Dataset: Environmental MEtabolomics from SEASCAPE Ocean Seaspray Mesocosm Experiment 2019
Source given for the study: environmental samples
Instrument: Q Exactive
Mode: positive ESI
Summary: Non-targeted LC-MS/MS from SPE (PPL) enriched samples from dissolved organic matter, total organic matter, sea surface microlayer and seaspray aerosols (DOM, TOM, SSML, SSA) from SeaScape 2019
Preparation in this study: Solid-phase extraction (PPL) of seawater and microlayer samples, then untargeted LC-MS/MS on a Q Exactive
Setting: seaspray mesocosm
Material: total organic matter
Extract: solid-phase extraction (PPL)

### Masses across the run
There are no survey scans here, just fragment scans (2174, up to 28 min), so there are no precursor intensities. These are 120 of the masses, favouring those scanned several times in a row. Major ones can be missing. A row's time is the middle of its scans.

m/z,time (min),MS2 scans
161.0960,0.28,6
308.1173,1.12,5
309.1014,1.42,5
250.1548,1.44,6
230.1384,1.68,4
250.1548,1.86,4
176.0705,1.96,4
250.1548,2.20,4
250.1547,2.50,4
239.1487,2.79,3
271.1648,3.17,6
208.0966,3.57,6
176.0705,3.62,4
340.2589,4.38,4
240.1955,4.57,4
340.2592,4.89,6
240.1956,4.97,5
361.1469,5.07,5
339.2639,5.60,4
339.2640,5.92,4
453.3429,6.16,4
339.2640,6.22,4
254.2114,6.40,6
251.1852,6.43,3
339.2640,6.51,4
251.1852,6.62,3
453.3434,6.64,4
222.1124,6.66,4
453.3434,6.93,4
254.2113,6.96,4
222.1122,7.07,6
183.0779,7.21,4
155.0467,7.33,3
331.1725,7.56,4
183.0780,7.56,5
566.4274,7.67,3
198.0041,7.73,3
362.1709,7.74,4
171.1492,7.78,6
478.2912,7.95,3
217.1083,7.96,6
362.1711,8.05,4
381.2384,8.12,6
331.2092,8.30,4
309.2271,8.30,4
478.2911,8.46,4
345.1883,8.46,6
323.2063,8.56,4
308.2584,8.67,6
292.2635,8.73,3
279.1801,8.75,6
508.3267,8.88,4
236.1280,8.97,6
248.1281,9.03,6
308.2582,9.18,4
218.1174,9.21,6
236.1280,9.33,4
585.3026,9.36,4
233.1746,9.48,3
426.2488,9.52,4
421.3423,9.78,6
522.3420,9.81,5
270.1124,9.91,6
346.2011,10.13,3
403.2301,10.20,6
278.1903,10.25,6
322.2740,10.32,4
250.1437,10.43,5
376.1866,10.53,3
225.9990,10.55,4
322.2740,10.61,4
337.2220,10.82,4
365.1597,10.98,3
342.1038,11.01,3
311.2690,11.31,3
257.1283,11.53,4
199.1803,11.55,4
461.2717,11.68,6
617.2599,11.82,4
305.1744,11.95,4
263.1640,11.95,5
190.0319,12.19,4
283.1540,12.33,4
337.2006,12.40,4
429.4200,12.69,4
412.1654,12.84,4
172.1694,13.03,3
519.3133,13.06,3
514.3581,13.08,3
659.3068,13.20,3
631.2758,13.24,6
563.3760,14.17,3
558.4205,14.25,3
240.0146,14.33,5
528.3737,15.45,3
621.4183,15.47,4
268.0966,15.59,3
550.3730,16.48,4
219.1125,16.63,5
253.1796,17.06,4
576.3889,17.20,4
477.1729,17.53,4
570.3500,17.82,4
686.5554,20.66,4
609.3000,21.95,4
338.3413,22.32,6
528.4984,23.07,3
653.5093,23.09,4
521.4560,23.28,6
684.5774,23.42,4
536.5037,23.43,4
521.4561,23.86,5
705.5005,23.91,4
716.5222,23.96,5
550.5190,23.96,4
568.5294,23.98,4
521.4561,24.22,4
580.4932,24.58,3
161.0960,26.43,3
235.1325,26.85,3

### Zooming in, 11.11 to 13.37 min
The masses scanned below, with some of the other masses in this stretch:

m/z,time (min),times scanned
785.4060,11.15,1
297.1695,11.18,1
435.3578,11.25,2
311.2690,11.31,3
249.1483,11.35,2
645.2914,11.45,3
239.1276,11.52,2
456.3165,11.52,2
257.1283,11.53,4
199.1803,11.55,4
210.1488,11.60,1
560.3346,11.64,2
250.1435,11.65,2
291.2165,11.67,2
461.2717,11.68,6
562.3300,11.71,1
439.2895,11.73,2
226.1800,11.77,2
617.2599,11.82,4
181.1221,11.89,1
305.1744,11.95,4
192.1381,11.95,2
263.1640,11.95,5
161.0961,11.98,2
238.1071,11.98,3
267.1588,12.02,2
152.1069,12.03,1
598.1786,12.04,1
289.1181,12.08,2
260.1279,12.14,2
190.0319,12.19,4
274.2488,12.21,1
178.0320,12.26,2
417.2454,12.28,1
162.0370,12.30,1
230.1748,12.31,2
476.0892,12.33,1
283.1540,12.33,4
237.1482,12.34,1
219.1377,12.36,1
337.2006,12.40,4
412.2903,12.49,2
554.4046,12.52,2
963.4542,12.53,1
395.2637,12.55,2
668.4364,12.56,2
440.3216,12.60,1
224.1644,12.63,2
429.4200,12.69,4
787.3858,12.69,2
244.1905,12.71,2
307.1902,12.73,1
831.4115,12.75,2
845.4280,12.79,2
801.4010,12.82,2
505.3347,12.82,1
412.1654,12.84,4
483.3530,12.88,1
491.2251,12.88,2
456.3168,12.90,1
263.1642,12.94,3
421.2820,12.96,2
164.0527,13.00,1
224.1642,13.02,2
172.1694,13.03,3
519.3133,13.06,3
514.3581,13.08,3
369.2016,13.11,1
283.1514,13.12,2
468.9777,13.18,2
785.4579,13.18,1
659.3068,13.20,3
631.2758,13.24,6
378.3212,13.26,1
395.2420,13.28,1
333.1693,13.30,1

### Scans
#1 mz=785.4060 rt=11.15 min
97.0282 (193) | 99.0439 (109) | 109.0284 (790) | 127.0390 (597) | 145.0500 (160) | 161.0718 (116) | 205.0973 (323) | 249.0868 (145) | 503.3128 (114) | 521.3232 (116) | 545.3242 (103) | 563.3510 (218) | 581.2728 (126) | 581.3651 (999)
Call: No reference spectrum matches. Formula: undetermined. Low-mass fragments fit 127.0390 C6H7O3+, 109.0284 C6H5O2+, 99.0439 C5H7O2+, 97.0282 C5H5O2+.

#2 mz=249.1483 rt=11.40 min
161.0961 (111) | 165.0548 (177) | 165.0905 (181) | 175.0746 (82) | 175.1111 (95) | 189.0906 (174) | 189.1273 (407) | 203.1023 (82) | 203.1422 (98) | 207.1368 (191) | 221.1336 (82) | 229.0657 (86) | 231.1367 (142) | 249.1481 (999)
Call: Ion C15H21O3+, likely [M+H]+ of C15H20O3; structure open.
Peak formulas, by exact mass:
- m/z 161.0961 C11H13O+
- m/z 165.0548 C9H9O3+
- m/z 165.0905 C10H13O2+
- m/z 175.0746 C11H11O2+
- m/z 175.1111 C12H15O+
- m/z 189.0906 C12H13O2+
- m/z 189.1273 C13H17O+
- m/z 203.1422 C14H19O+
- m/z 207.1368 C13H19O2+
- m/z 231.1367 C15H19O2+
- m/z 249.1481 precursor

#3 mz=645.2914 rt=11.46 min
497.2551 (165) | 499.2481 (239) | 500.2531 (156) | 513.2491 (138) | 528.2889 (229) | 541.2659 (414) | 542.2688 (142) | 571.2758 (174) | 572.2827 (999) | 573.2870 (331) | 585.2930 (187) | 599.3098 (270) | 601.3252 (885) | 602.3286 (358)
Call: Ion formula C35H41N4O8+; adduct and structure open. This scan alone may not settle the call.

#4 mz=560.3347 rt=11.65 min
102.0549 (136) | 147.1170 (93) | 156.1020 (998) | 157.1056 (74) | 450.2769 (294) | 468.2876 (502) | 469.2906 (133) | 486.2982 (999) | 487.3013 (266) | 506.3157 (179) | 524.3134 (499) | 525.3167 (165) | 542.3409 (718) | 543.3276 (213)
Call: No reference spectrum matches. Formula: undetermined. Precursor loses 2 H2O to 524.3134. Low-mass fragments fit 156.1020 C8H14NO2+, 147.1170 C11H15+, 102.0549 C4H8NO2+.

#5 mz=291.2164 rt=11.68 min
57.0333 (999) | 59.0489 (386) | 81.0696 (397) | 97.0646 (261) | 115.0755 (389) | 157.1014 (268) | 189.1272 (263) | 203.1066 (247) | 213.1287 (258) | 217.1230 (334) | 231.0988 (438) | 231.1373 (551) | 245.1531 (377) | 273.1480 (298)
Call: Ion C15H31O5+, likely [M+H]+ of C15H30O5; structure open.

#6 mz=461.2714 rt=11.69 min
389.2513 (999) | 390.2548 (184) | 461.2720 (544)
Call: Ion C21H42NaO9+, likely [M+Na]+ of C21H42O9; structure open.
Peak formulas, by exact mass:
- m/z 389.2513 C18H38NaO7+
- m/z 461.2720 precursor
Ranked candidates for C21H42O9 [M+Na]+:
- 24% CC(O)COC(C)COC(C)COC(C)COC(C)COC(C)COCCC(=O)O
- 11% CC(O)COC(C)COC(C)COC(C)COC(C)COC(C)COC(C)C(=O)O (in silico)
- 65% other

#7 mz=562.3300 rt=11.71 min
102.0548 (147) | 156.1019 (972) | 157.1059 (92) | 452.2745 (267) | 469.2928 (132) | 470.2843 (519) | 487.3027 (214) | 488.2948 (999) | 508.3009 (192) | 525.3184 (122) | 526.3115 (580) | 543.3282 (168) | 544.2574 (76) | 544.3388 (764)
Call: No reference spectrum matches. Formula: undetermined. Low-mass fragments fit 156.1019 C8H14NO2+, 102.0548 C4H8NO2+.

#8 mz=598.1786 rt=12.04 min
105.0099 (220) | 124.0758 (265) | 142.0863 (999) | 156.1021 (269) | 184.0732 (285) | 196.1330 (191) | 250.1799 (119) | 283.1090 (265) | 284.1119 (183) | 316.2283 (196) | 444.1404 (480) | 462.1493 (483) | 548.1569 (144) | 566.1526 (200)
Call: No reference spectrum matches. Formula: undetermined. Precursor loses CH4O to 566.1526. Low-mass fragments fit 156.1021 C8H14NO2+, 142.0863 C7H12NO2+, 124.0758 C7H10NO+.

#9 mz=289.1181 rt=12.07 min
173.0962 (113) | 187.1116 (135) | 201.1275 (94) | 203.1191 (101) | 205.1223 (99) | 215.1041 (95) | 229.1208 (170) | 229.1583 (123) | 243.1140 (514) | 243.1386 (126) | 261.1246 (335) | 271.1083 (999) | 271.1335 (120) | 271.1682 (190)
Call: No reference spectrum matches. Formula: undetermined. Precursor loses H2O to 271.1083.

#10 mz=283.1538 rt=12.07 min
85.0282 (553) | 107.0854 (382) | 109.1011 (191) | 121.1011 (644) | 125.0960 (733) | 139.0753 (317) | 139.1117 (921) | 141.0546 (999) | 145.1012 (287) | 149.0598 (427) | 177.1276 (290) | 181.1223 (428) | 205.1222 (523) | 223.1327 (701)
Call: Ion C15H23O5+, likely [M+H]+ of C15H22O5; structure open.
Peak formulas, by exact mass:
- m/z 85.0282 C4H5O2+
- m/z 107.0854 C8H11+
- m/z 109.1011 C8H13+
- m/z 121.1011 C9H13+
- m/z 125.0960 C8H13O+
- m/z 139.0753 C8H11O2+
- m/z 139.1117 C9H15O+
- m/z 141.0546 C7H9O3+
- m/z 145.1012 C11H13+
- m/z 149.0598 C9H9O2+
- m/z 177.1276 C12H17O+
- m/z 181.1223 C11H17O2+
- m/z 205.1222 C13H17O2+
- m/z 223.1327 C13H19O3+
Ranked candidates for C15H22O5 [M+H]+:
- 8% CC(=O)OC1CC(C)(C)C2(OC(C)=CC2=O)C(C)(O)C1 (in silico)
- 4% CC(=O)OC1CC(=O)C(=O)C(C)=CC(C)(C)C(C)(O)C1
- 88% other

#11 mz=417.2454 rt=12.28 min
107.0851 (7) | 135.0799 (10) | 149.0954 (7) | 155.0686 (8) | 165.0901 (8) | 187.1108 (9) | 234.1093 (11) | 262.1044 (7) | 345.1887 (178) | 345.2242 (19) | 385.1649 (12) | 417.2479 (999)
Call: Best ion formula, uncertain: C19H38NaO8+. Another ion of the same compound would help confirm this.
Peak formulas, by exact mass:
- m/z 107.0851 C8H11+
- m/z 135.0799 C9H11O+
- m/z 149.0954 C10H13O+
- m/z 155.0686 C6H12NaO3+
- m/z 165.0901 C10H13O2+
- m/z 187.1108 C13H15O+
- m/z 345.1887 C15H30NaO7+
- m/z 345.2242 C16H34NaO6+
- m/z 417.2479 precursor

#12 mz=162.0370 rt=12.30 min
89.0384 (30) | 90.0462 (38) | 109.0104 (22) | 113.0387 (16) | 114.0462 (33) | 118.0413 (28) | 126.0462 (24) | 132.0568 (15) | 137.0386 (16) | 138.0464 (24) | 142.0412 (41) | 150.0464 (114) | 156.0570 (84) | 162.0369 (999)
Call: Ion formula C9H8NS+; adduct and structure open. May be an in-source fragment.

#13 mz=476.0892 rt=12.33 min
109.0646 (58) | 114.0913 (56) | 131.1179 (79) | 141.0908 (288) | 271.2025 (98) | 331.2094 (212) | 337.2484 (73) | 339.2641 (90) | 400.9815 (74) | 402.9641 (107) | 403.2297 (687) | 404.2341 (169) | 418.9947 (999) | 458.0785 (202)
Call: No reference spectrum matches. Formula: undetermined. Precursor loses H2O to 458.0785. Low-mass fragments fit 141.0908 C8H13O2+, 131.1179 C6H15N2O+, 114.0913 C6H12NO+, 109.0646 C7H9O+.

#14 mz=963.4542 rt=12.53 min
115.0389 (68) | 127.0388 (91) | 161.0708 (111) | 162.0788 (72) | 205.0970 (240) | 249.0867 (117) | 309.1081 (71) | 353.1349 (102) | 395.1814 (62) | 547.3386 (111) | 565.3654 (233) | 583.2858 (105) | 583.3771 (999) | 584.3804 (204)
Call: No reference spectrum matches. Formula: undetermined. Low-mass fragments fit 127.0388 C6H7O3+, 115.0389 C5H7O3+.

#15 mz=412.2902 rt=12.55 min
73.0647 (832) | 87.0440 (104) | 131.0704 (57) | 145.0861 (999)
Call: Best ion formula, uncertain: C19H42NO8+.
Peak formulas, by exact mass:
- m/z 73.0647 C4H9O+
- m/z 87.0440 C4H7O2+
- m/z 131.0704 C6H11O3+
- m/z 145.0861 C7H13O3+

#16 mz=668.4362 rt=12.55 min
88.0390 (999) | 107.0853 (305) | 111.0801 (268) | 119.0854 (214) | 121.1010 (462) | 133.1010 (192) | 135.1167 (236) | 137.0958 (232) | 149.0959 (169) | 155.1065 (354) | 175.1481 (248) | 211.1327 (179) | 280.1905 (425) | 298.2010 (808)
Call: Best ion formula, uncertain: C36H62NO10+.
Peak formulas, by exact mass:
- m/z 88.0390 C3H6NO2+
- m/z 107.0853 C8H11+
- m/z 111.0801 C7H11O+
- m/z 119.0854 C9H11+
- m/z 121.1010 C9H13+
- m/z 133.1010 C10H13+
- m/z 135.1167 C10H15+
- m/z 137.0958 C9H13O+
- m/z 149.0959 C10H13O+
- m/z 155.1065 C9H15O2+
- m/z 175.1481 C13H19+
- m/z 211.1327 C12H19O3+
- m/z 280.1905 C16H26NO3+
- m/z 298.2010 C16H28NO4+

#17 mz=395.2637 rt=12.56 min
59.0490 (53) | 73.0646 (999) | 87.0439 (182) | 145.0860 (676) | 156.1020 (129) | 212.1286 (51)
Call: Best ion formula, uncertain: C19H39O8+.
Peak formulas, by exact mass:
- m/z 59.0490 C3H7O+
- m/z 73.0646 C4H9O+
- m/z 87.0439 C4H7O2+
- m/z 145.0860 C7H13O3+

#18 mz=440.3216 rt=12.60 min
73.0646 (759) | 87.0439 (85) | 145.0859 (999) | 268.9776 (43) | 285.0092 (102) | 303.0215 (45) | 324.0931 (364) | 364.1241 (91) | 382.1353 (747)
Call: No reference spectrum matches. Formula: undetermined. Low-mass fragments fit 145.0859 C7H13O3+, 87.0439 C4H7O2+, 73.0646 C4H9O+.

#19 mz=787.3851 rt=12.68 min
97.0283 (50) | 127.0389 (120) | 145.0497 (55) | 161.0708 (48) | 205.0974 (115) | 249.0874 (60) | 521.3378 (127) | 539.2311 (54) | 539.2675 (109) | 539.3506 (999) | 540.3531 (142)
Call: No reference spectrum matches. Formula: undetermined. Low-mass fragments fit 145.0497 C6H9O4+, 127.0389 C6H7O3+.

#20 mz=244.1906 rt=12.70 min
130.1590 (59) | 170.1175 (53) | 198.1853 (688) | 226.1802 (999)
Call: [M+H]+ of C13H25NO3; best candidate, uncertain: 5-(dibutylamino)-5-oxopentanoic acid, CCCCN(CCCC)C(=O)CCCC(=O)O. Class: Fatty Acyls.
Peak formulas, by exact mass:
- m/z 130.1590 C8H20N+
- m/z 170.1175 C9H16NO2+
- m/z 198.1853 C12H24NO+
- m/z 226.1802 C13H24NO2+
Ranked candidates for C13H25NO3 [M+H]+:
- 52% 5-(dibutylamino)-5-oxopentanoic acid, CCCCN(CCCC)C(=O)CCCC(=O)O
- 5% 5-[bis(2-methylpropyl)amino]-5-oxopentanoic acid, CC(C)CN(CC(C)C)C(=O)CCCC(=O)O
- 43% other

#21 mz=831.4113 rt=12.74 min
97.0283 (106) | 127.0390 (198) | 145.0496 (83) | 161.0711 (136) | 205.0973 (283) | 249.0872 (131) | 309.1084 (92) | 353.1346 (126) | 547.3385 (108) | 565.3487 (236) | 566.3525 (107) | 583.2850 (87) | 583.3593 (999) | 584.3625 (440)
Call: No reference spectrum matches. Formula: undetermined. Low-mass fragments fit 145.0496 C6H9O4+, 127.0390 C6H7O3+, 97.0283 C5H5O2+.

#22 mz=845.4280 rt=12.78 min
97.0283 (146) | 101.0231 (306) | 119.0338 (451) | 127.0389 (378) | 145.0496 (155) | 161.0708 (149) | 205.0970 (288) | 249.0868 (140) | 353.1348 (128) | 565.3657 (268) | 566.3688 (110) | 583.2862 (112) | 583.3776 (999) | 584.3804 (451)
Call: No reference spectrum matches. Formula: undetermined. Low-mass fragments fit 145.0496 C6H9O4+, 127.0389 C6H7O3+, 119.0338 C4H7O4+, 101.0231 C4H5O3+, 97.0283 C5H5O2+.

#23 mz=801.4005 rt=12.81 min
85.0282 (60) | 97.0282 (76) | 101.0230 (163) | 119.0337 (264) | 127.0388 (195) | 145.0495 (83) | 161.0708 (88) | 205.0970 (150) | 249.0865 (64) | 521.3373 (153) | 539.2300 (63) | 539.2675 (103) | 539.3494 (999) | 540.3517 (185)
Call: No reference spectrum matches. Formula: undetermined. Low-mass fragments fit 145.0495 C6H9O4+, 127.0388 C6H7O3+, 119.0337 C4H7O4+, 101.0230 C4H5O3+, 97.0282 C5H5O2+, 85.0282 C4H5O2+.

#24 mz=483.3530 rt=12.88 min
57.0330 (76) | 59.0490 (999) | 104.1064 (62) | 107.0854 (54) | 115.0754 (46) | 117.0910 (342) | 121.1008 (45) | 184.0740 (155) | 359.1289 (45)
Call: [M+H]+ of C24H50O9, probably PPG (8), CC(O)COC(C)COC(C)COC(C)COC(C)COC(C)COC(C)COC(C)CO. Class: Organooxygen compounds.
Peak formulas, by exact mass:
- m/z 57.0330 C3H5O+
- m/z 59.0490 C3H7O+
- m/z 107.0854 C8H11+
- m/z 115.0754 C6H11O2+
- m/z 117.0910 C6H13O2+
- m/z 121.1008 C9H13+
Ranked candidates for C24H50O9 [M+H]+:
- 85% PPG (8), CC(O)COC(C)COC(C)COC(C)COC(C)COC(C)COC(C)COC(C)CO
- 15% other

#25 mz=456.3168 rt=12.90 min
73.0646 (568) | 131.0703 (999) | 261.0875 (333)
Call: Ion C21H46NO9+, likely [M+NH4]+ of C21H42O9; structure open.
Peak formulas, by exact mass:
- m/z 73.0646 C4H9O+
- m/z 131.0703 C6H11O3+

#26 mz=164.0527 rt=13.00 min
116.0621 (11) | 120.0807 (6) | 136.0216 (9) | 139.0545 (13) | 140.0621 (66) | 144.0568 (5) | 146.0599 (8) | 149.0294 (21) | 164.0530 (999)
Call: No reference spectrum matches. Formula: undetermined. Precursor loses C2H4 to 136.0216.

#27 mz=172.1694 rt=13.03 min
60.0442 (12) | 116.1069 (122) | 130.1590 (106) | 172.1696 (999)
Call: [M+H]+ of C10H21NO, probably N,N-Dibutylacetamide, CCCCN(CCCC)C(C)=O.
Peak formulas, by exact mass:
- m/z 60.0442 C2H6NO+
- m/z 116.1069 C6H14NO+ (*N(CCCC)C(C)=O)
- m/z 130.1590 C8H20N+
- m/z 172.1696 precursor
Ranked candidates for C10H21NO [M+H]+:
- 71% N,N-Dibutylacetamide, CCCCN(CCCC)C(C)=O
- 29% other

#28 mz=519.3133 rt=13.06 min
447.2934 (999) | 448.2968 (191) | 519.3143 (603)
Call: Ion C24H48NaO10+, likely [M+Na]+ of C24H48O10; structure open. Class: Carboxylic acids and derivatives.
Ranked candidates for C24H48O10 [M+Na]+:
- 22% CC(O)COC(C)COC(C)COC(C)COC(C)COC(C)COC(C)COCCC(=O)O
- 4% CC(O)COC(C)COC(C)COC(C)COC(C)COC(C)COC(C)COC(C)C(=O)O (in silico)
- 3% CCCCCCCOCCOCCOCCOCCOCCOCCOCCOCCC(=O)O
- 3% CC(CO)OCC(C)OCC(C)OCC(C)OCC(C)OCC(C)OCC(C)OCCC(=O)O (in silico)
- 68% other

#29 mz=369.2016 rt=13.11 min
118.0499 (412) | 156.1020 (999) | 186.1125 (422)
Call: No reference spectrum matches. Candidate ion formulas, none certain: C18H29N2O6+, score 0.88. The first would be C18H28N2O6 as [M+H]+. If C18H29N2O6+: peaks explained: 186.1125 C9H16NO3+, 156.1020 C8H14NO2+, 118.0499 C4H8NO3+.

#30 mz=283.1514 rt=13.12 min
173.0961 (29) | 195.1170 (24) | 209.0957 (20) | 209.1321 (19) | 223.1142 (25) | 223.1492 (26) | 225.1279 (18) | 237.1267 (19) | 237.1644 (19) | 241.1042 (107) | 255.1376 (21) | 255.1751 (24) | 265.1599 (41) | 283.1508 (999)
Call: Likely calcium adduct ion: CaC13H27N2S+.

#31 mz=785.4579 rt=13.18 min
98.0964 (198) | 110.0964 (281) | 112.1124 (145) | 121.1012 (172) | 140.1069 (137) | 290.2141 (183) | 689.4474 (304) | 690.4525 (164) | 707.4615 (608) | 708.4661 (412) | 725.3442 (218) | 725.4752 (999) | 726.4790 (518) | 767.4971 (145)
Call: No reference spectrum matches. Formula: undetermined. Low-mass fragments fit 140.1069 C8H14NO+, 121.1012 C9H13+, 112.1124 C7H14N+, 110.0964 C7H12N+, 98.0964 C6H12N+.

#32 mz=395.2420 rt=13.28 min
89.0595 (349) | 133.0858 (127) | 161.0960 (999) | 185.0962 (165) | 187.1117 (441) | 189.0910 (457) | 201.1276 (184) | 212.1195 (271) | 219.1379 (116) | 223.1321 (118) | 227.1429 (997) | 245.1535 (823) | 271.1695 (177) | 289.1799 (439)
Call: Best ion formula, uncertain: C22H35O6+.
Peak formulas, by exact mass:
- m/z 161.0960 C11H13O+
- m/z 185.0962 C13H13O+
- m/z 187.1117 C13H15O+
- m/z 189.0910 C12H13O2+
- m/z 201.1276 C14H17O+
- m/z 212.1195 C15H16O+•
- m/z 219.1379 C14H19O2+
- m/z 223.1321 C13H19O3+
- m/z 245.1535 C16H21O2+
- m/z 289.1799 C18H25O3+

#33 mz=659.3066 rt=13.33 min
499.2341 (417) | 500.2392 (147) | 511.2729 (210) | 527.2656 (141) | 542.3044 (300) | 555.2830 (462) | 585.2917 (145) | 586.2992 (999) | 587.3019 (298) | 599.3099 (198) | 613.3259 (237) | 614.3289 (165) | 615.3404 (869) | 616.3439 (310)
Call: Ion formula C36H43N4O8+; adduct and structure open. This scan alone may not settle the call.

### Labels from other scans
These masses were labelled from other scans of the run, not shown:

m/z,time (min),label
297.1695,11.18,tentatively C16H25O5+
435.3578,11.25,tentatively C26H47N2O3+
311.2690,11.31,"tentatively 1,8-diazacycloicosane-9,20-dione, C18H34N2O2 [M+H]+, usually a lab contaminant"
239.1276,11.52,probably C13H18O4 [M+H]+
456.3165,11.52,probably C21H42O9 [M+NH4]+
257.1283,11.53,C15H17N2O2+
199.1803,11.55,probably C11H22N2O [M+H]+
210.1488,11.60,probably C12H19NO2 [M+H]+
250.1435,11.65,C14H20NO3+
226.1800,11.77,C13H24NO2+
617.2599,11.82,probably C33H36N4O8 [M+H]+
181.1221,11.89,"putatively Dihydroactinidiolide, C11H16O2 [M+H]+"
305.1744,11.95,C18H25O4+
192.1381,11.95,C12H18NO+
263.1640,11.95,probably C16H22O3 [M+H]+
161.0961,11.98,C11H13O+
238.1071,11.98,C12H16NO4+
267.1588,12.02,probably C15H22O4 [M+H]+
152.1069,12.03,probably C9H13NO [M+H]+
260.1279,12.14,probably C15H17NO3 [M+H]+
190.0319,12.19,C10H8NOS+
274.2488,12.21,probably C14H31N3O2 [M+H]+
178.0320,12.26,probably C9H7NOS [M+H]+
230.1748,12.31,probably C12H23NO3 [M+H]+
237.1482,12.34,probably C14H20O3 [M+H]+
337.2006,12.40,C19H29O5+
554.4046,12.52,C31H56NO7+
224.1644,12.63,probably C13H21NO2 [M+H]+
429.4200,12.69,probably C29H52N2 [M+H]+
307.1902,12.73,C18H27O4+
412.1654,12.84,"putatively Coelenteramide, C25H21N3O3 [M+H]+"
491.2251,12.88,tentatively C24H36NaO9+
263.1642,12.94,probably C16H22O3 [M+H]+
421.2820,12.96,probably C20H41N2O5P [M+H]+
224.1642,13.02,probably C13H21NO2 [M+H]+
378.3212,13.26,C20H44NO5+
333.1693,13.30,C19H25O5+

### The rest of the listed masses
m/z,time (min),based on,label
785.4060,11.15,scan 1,not assigned
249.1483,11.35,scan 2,probably C15H20O3 [M+H]+
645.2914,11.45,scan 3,probably C35H41N4O8+
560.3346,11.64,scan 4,not assigned
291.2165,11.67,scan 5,probably C15H30O5 [M+H]+
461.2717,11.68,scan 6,probably C21H42O9 [M+Na]+
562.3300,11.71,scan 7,not assigned
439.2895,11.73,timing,probably [M+H]+ of the molecule that gives 461.2717 (C21H42O9)
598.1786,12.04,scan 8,not assigned
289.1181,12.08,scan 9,not assigned
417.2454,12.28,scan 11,tentatively C19H38NaO8+
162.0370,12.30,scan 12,probably C9H8NS+
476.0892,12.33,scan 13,not assigned
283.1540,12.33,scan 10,probably C15H22O5 [M+H]+
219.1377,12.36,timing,probably [M+H-H2O]+ of the molecule that gives 237.1482 (C14H20O3)
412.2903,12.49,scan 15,tentatively C19H42NO8+
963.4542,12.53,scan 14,not assigned
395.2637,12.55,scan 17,tentatively C19H39O8+
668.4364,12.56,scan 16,tentatively C36H62NO10+
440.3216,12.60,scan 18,not assigned
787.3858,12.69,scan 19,not assigned
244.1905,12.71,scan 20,"tentatively 5-(dibutylamino)-5-oxopentanoic acid, C13H25NO3 [M+H]+"
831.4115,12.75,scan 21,not assigned
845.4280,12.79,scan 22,not assigned
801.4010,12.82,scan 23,not assigned
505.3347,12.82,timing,"probably [M+Na]+ of the molecule that gives 483.3530 (likely PPG (8)), usually a lab contaminant"
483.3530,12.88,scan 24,"likely PPG (8), C24H50O9 [M+H]+, usually a lab contaminant"
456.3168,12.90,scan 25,probably C21H42O9 [M+NH4]+
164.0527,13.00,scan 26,not assigned
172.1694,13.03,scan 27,"likely N,N-Dibutylacetamide, C10H21NO [M+H]+, usually a lab contaminant"
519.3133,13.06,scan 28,probably C24H48O10 [M+Na]+
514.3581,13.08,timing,probably [M+NH4]+ of the molecule that gives 519.3133 (C24H48O10)
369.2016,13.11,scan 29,not assigned
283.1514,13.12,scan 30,probably a calcium adduct ion
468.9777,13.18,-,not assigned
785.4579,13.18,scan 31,not assigned
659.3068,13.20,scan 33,probably C36H43N4O8+
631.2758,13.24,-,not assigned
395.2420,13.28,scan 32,tentatively C22H35O6+

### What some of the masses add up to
- At 11.68 min, 2 masses probably come from one molecule, C21H42O9: 461.2717 [M+Na]+ and 439.2895 [M+H]+.
- At 12.34 min, 2 masses probably come from one molecule, C14H20O3: 237.1482 [M+H]+ and 219.1377 [M+H-H2O]+.
- At 12.88 min, 2 masses probably come from one molecule, likely PPG (8) (C24H50O9), usually a lab contaminant: 483.3530 [M+H]+ and 505.3347 [M+Na]+.
- At 13.06 min, 2 masses probably come from one molecule, C24H48O10: 519.3133 [M+Na]+ and 514.3581 [M+NH4]+.